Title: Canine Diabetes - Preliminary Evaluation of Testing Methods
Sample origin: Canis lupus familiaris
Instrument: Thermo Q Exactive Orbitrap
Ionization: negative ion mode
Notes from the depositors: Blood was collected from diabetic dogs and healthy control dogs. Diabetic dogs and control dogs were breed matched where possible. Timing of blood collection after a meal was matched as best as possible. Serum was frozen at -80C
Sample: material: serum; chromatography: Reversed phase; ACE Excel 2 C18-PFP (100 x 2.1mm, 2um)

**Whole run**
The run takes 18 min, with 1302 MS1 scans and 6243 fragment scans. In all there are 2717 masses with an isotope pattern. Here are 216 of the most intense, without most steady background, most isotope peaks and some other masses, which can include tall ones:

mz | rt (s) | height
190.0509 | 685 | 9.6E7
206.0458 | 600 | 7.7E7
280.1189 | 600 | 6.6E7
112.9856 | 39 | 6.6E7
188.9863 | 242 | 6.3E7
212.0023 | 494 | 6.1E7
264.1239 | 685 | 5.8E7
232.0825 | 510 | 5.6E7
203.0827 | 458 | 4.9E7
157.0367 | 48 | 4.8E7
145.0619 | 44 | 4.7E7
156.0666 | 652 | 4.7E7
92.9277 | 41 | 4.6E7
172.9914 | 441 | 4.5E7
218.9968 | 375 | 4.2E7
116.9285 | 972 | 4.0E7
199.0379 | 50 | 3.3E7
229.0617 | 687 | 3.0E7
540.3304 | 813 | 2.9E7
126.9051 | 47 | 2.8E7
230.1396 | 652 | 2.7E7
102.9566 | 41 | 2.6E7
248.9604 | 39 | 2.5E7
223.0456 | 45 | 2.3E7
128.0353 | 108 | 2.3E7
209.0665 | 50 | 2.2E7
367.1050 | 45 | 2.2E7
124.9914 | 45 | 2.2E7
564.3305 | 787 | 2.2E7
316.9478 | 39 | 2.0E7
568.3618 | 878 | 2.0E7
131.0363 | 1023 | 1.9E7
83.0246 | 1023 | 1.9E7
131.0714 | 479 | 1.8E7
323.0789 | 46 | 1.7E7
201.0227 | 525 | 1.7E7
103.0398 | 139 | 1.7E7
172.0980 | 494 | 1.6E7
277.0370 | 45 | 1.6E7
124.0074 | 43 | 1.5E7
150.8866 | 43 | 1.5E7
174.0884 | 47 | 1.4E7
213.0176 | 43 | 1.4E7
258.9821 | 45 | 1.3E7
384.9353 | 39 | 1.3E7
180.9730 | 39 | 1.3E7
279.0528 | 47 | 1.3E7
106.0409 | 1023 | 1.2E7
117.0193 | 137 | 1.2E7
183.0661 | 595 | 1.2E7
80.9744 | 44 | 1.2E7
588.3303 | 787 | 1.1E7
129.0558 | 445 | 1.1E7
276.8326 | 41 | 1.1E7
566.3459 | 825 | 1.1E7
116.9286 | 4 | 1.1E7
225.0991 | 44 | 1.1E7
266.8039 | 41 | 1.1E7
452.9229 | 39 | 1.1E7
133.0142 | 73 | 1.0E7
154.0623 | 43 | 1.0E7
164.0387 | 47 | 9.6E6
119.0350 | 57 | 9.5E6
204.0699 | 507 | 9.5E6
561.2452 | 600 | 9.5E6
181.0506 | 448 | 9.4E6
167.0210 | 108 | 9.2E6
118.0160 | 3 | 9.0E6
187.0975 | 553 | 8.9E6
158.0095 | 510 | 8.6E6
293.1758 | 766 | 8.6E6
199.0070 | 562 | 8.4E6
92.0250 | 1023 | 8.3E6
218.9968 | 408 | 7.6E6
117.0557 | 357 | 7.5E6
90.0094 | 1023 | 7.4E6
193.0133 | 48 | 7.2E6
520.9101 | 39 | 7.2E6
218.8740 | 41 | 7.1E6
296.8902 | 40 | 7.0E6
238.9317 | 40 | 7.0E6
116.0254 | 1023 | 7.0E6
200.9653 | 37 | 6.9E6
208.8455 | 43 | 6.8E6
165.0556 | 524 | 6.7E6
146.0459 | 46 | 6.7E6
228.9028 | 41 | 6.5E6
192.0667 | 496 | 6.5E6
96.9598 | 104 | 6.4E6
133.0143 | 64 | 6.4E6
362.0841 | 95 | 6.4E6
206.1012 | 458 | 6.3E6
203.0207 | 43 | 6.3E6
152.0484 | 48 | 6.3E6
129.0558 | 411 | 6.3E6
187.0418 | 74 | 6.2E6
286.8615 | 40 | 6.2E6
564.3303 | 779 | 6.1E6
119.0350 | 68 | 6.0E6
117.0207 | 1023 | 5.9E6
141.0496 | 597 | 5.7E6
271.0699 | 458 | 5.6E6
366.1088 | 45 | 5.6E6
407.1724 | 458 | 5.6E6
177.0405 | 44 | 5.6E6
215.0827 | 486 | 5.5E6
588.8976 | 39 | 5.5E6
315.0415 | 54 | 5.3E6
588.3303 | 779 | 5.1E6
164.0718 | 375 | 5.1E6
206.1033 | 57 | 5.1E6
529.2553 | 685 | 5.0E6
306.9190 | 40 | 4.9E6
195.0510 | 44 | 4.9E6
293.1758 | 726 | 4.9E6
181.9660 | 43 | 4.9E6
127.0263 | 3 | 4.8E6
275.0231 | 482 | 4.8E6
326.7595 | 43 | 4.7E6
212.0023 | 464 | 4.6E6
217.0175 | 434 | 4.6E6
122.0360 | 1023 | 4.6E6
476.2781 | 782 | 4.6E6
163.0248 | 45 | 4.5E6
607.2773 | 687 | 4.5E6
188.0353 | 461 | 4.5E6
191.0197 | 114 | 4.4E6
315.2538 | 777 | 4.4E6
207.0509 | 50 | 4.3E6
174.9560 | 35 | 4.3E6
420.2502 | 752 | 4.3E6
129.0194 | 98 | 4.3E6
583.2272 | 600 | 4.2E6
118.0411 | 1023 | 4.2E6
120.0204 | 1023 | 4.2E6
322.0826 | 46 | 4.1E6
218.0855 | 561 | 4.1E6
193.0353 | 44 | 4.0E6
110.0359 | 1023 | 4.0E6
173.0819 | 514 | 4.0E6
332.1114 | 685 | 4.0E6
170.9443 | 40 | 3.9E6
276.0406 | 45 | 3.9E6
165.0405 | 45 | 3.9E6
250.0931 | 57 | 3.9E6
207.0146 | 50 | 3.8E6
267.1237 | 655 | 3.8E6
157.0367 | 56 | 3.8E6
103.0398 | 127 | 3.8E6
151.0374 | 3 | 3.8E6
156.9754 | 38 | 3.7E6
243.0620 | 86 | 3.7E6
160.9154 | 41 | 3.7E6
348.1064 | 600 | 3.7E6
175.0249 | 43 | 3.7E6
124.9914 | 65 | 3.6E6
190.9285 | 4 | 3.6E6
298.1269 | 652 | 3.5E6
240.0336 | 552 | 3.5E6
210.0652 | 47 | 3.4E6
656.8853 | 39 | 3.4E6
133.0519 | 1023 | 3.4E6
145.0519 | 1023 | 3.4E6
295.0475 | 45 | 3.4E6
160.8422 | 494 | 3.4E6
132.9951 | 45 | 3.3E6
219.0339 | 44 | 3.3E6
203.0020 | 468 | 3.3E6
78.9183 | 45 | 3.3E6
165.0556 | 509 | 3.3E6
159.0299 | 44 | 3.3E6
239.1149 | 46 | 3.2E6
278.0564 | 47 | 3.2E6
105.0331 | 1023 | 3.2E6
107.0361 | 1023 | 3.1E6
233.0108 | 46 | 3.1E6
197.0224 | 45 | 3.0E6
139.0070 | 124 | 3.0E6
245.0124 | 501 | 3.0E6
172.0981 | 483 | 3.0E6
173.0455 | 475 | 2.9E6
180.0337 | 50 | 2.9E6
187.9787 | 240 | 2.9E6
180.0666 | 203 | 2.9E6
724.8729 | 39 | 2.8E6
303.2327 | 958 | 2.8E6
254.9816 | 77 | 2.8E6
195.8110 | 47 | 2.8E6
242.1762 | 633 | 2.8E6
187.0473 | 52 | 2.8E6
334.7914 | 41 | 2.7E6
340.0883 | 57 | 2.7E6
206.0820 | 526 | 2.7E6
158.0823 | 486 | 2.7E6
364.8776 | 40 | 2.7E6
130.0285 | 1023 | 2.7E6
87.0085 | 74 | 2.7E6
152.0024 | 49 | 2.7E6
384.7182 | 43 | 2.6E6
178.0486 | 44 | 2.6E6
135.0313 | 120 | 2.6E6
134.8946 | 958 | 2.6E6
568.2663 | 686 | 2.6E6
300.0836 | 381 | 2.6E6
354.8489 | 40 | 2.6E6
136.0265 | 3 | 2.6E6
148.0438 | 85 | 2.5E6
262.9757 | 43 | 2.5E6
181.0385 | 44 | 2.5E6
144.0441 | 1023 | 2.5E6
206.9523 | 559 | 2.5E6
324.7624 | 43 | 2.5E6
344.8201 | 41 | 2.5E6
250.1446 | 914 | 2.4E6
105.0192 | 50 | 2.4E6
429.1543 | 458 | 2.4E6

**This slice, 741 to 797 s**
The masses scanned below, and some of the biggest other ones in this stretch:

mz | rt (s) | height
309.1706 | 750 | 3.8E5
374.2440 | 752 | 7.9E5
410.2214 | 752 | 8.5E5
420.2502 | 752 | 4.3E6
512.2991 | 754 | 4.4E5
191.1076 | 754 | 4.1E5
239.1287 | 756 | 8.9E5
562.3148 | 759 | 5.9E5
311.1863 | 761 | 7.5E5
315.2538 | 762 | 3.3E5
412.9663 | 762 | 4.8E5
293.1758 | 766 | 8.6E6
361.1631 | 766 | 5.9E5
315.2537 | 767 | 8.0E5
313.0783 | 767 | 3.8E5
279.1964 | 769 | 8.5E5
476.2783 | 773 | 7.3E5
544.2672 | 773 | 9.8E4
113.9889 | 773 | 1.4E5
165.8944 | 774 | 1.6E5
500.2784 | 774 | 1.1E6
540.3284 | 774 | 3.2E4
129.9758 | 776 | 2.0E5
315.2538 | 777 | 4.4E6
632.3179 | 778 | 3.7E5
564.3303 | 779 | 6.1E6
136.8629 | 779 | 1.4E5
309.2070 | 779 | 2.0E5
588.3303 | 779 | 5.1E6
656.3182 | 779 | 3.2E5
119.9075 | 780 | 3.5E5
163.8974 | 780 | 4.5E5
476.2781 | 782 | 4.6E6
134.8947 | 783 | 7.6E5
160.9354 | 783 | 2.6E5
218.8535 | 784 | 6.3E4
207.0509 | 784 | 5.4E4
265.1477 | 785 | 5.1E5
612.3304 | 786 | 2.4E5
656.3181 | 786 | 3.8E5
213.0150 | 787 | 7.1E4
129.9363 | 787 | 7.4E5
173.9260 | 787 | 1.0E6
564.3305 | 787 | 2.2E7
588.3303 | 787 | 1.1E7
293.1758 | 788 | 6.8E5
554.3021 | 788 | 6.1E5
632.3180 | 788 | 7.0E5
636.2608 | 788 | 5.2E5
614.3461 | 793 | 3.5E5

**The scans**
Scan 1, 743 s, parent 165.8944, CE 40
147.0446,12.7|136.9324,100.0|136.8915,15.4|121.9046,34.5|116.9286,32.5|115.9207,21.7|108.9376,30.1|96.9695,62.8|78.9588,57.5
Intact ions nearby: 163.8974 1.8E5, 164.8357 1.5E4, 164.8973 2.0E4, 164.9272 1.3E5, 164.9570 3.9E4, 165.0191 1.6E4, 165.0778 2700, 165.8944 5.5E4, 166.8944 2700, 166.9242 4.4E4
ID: Likely inorganic or metal-containing ion.

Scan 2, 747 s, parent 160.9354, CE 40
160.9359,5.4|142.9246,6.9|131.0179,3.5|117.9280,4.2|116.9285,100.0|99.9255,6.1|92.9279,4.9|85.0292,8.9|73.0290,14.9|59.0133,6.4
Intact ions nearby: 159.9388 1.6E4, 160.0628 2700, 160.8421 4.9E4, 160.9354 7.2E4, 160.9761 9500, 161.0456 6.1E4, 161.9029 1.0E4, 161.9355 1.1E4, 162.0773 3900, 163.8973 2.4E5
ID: Likely inorganic or metal-containing ion. The spectrum may be mixed.

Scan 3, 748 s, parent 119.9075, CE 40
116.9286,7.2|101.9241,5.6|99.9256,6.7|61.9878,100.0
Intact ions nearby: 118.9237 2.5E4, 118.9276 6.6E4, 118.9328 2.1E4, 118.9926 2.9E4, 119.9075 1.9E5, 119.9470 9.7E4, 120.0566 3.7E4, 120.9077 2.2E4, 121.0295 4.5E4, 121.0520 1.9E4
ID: Likely inorganic or metal-containing ion.

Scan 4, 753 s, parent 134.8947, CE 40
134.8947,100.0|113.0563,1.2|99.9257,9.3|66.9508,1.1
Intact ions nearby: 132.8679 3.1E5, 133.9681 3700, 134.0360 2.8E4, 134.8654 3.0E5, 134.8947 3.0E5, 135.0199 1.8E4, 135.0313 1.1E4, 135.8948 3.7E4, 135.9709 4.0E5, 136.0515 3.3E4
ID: Likely inorganic or metal-containing ion. The spectrum may be mixed.

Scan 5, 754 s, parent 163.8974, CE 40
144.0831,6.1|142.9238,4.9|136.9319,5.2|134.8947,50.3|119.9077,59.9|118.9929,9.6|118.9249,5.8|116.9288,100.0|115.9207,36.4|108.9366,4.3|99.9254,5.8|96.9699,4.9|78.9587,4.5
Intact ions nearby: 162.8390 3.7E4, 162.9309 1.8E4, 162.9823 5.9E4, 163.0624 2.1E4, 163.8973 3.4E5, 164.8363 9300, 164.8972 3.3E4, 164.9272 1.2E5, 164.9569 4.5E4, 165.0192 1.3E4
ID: Likely inorganic or metal-containing ion.

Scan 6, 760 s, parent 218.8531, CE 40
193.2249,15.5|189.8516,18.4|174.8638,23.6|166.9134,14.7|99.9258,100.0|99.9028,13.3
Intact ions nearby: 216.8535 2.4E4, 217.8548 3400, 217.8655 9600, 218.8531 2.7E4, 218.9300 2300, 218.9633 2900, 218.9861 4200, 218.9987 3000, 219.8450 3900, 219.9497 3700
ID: Likely inorganic or metal-containing ion.

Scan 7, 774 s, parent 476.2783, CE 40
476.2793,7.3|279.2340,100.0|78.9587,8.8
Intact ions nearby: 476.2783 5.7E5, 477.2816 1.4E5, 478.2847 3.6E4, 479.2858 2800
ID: [M-H]- of LPE 18:2, C23H44NO7P (rule-based lipid annotation).
Peaks:
  476.2793 = precursor
  279.2340 = C18H31O2-
  78.9587 = O3P-

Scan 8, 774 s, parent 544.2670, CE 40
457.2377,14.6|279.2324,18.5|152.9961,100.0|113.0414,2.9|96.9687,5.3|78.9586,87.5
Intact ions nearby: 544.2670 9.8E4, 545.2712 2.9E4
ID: Comes out with scan 7, and the two masses fit one molecule, C23H44NO7P, as [M-H]- there and [M-H+HCOONa]- here. Without that clue: [M-H]- of LPS 20:4, C26H44NO9P.
Peaks:
  457.2377 = C23H38O7P- (C3H5NO2 lost)
  279.2324 = C18H31O2-
  152.9961 = C3H6O5P-
  78.9586 = O3P-

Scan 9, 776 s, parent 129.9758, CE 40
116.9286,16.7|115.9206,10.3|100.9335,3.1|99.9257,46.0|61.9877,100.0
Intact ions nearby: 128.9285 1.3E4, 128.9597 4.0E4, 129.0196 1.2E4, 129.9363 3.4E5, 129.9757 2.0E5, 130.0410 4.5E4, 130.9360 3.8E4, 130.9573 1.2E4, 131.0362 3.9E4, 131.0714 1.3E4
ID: Likely inorganic or metal-containing ion. A better scan would help confirm this. The spectrum may be mixed.

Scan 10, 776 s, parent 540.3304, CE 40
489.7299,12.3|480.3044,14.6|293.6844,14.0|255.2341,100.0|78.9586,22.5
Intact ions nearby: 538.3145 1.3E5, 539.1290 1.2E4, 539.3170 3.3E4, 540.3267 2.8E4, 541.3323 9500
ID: Likely the lipid LPC 16:0 (C24H50NO7P, [M+HCOO]-).
Peaks:
  255.2341 = C16H31O2-
  78.9586 = O3P-

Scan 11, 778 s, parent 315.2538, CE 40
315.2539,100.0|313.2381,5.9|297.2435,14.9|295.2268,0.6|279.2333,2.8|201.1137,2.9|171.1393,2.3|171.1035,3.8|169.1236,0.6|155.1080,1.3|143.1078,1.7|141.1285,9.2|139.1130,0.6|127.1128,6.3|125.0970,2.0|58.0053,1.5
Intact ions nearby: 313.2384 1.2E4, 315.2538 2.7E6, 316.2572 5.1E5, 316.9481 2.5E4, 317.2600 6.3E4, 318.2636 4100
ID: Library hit: 9,10-Dihydroxystearic acid; C18H36O4; [M-H]-; OC(CCCCCCCC(=O)O)C(O)CCCCCCCC. In shorthand, FA 18:0;O2. Chain isomers are possible.
Peaks:
  315.2539 = precursor
  297.2435 = C18H33O3- (H2O lost)
  279.2333 = C18H31O2- (2 H2O lost)
  201.1137 = C10H17O4-
  171.1393 = C10H19O2-
  171.1035 = C9H15O3-
  155.1080 = C9H15O2-
  141.1285 = C9H17O-
  127.1128 = C8H15O-

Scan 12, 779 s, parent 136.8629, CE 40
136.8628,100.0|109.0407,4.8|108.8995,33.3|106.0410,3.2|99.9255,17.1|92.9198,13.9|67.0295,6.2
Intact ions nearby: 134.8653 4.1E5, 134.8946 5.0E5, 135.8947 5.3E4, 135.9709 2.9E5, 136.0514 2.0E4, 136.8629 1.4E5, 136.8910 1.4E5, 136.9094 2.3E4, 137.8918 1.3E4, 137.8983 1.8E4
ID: Likely inorganic or metal-containing ion. The spectrum may be mixed.

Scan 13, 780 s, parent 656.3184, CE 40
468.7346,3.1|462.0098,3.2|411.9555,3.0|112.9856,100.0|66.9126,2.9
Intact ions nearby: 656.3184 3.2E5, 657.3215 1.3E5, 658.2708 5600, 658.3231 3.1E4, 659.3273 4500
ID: Tentative composition C30H52NNaO11P-. Another ion of the same compound would help confirm this.
Peaks:
  112.9856 = C2H2NaO4-

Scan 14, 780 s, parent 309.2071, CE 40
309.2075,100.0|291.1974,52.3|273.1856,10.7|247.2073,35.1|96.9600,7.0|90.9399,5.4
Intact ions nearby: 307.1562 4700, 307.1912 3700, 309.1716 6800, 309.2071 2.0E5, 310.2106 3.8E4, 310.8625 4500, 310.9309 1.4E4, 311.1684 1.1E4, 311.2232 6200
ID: C18H29O4-; most likely C18H30O4 as [M-H]-. No structure assigned.
Peaks:
  309.2075 = precursor
  291.1974 = C18H27O3- (H2O lost)
  273.1856 = C18H25O2- (2 H2O lost)
  247.2073 = C17H27O- (CH2O3 lost)

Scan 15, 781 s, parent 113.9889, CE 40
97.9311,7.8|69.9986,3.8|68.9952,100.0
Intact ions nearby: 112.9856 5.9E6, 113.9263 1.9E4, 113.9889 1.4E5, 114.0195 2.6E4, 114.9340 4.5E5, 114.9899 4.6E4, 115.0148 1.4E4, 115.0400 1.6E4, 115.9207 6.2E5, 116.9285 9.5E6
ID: [M-H]- of C2HF3O2, probably Trifluoroacetic acid, O=C(O)C(F)(F)F. The selected precursor is its M+1 isotope peak.

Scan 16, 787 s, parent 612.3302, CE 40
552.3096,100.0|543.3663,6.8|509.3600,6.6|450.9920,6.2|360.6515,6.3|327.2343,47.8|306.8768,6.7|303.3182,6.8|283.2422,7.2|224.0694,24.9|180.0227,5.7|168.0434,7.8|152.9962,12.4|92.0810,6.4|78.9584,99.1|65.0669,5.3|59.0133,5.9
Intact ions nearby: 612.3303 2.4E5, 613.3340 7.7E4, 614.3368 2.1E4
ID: Lipid: LPC 22:6 (C30H50NO7P, [M+HCOO]-). The chain is known only by its carbons and double bonds.
Peaks:
  552.3096 = C29H47NO7P- (C2H4O2 lost)
  224.0694 = C7H15NO5P-
  168.0434 = C4H11NO4P-
  152.9962 = C3H6O5P-
  78.9584 = O3P-
  59.0133 = C2H3O2-

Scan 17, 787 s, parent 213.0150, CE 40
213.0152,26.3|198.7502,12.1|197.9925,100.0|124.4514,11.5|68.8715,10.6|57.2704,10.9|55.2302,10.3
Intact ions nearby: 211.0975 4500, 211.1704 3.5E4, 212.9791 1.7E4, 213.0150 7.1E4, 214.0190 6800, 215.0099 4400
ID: C7H5N2O6-; most likely C7H6N2O6 as [M-H]-. No structure assigned. A better scan would help confirm this.
Candidates for C7H6N2O6 [M-H]-, with the chance of each:
  2-Methoxy-4,6-dinitrophenol, COc1cc([N+](=O)[O-])cc([N+](=O)[O-])c1O 0.09
  COc1cc([N+](=O)[O-])c(O)cc1[N+](=O)[O-] (in silico) 0.06
  3,5-dinitroguaiacol, COc1c(O)cc([N+](=O)[O-])cc1[N+](=O)[O-] 0.04
  not listed 0.81

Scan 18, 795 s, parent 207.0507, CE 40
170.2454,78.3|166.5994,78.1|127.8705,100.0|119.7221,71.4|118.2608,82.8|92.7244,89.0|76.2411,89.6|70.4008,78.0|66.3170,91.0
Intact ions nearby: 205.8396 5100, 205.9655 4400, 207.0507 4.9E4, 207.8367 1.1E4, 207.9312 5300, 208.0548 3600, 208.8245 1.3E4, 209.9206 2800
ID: The ion is C7H11O7-. A better scan would help confirm this. Much of the strong signal is not assigned to this ion.

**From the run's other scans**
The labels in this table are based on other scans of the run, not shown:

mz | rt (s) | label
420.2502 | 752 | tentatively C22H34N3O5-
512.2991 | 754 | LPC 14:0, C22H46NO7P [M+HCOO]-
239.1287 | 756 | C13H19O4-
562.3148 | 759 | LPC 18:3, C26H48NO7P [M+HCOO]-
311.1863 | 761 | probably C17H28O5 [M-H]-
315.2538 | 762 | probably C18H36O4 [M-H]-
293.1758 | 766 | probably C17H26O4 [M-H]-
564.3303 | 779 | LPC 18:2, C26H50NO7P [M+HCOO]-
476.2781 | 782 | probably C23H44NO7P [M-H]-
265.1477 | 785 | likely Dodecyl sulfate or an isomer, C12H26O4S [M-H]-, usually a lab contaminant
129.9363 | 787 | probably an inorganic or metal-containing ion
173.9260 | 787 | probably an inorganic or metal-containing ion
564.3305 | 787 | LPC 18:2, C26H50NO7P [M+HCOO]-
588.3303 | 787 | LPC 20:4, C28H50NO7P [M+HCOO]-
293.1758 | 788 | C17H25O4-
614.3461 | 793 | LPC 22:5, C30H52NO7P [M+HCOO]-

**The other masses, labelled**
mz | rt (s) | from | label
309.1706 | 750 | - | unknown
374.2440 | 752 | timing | probably [M-H]- of the molecule that gives 420.2502 (tentatively C21H33N3O3)
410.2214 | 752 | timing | probably [M+Cl]- of the molecule that gives 420.2502 (tentatively C21H33N3O3)
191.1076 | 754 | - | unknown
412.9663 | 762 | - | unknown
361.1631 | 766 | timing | probably [M-H+HCOONa]- of the molecule that gives 293.1758 (C17H26O4)
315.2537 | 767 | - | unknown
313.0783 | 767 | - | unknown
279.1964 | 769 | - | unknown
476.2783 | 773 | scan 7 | LPE 18:2, C23H44NO7P [M-H]-
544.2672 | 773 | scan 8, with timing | LPS 20:4, C26H44NO9P [M-H]-, though it may just be [M-H+HCOONa]- of the molecule that gives 476.2783 (LPE 18:2)
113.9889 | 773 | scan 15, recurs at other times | perhaps an isotope peak of C2F3O2- (perhaps background, or a peak's tail)
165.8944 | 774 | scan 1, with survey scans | probably an isotope peak of 163.8974
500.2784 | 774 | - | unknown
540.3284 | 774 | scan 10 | likely LPC 16:0, C24H50NO7P [M+HCOO]-
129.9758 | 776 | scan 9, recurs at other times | probably an inorganic or metal-containing ion (perhaps background, or a peak's tail)
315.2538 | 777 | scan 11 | putatively 9,10-Dihydroxystearic acid or an isomer, C18H36O4 [M-H]-
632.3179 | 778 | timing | probably [M+HCOO+HCOONa]- of the molecule that gives 564.3303 (LPC 18:2)
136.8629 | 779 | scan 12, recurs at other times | probably an inorganic or metal-containing ion (perhaps background, or a peak's tail)
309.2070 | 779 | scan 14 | probably C18H30O4 [M-H]-
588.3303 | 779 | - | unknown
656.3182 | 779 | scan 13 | tentatively C30H52NNaO11P-
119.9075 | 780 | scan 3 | probably an inorganic or metal-containing ion
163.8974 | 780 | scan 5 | probably an inorganic or metal-containing ion
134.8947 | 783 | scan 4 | probably an inorganic or metal-containing ion
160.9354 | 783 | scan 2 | probably an inorganic or metal-containing ion
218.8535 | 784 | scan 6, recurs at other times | probably an inorganic or metal-containing ion (perhaps background, or a peak's tail)
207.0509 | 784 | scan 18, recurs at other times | probably C7H11O7- (the spectrum may be mixed) (perhaps background, or a peak's tail)
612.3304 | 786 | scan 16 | LPC 22:6, C30H50NO7P [M+HCOO]-
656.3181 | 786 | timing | probably [M+HCOO+HCOONa]- of the molecule that gives 588.3303 (LPC 20:4)
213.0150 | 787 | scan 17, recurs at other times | probably C7H6N2O6 [M-H]- (perhaps background, or a peak's tail)
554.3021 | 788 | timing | probably [M+Cl]- of the molecule that gives 564.3305 (LPC 18:2)
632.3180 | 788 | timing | probably [M+HCOO+HCOONa]- of the molecule that gives 564.3305 (LPC 18:2)
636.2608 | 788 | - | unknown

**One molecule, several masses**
- At 752 s, 3 masses probably come from one molecule, C21H33N3O3: 420.2502 [M+HCOO]-, 374.2440 [M-H]- and 410.2214 [M+Cl]-.
- At 766 s, 2 masses probably come from one molecule, C17H26O4: 293.1758 [M-H]- and 361.1631 [M-H+HCOONa]-.
- At 779 s, 2 masses probably come from one molecule, LPC 18:2 (C26H50NO7P): 564.3303 [M+HCOO]- and 632.3179 [M+HCOO+HCOONa]-.
- At 787 s, 3 masses probably come from one molecule, LPC 18:2 (C26H50NO7P): 564.3305 [M+HCOO]-, 554.3021 [M+Cl]- and 632.3180 [M+HCOO+HCOONa]-.
- At 787 s, 2 masses probably come from one molecule, LPC 20:4 (C28H50NO7P): 588.3303 [M+HCOO]- and 656.3181 [M+HCOO+HCOONa]-.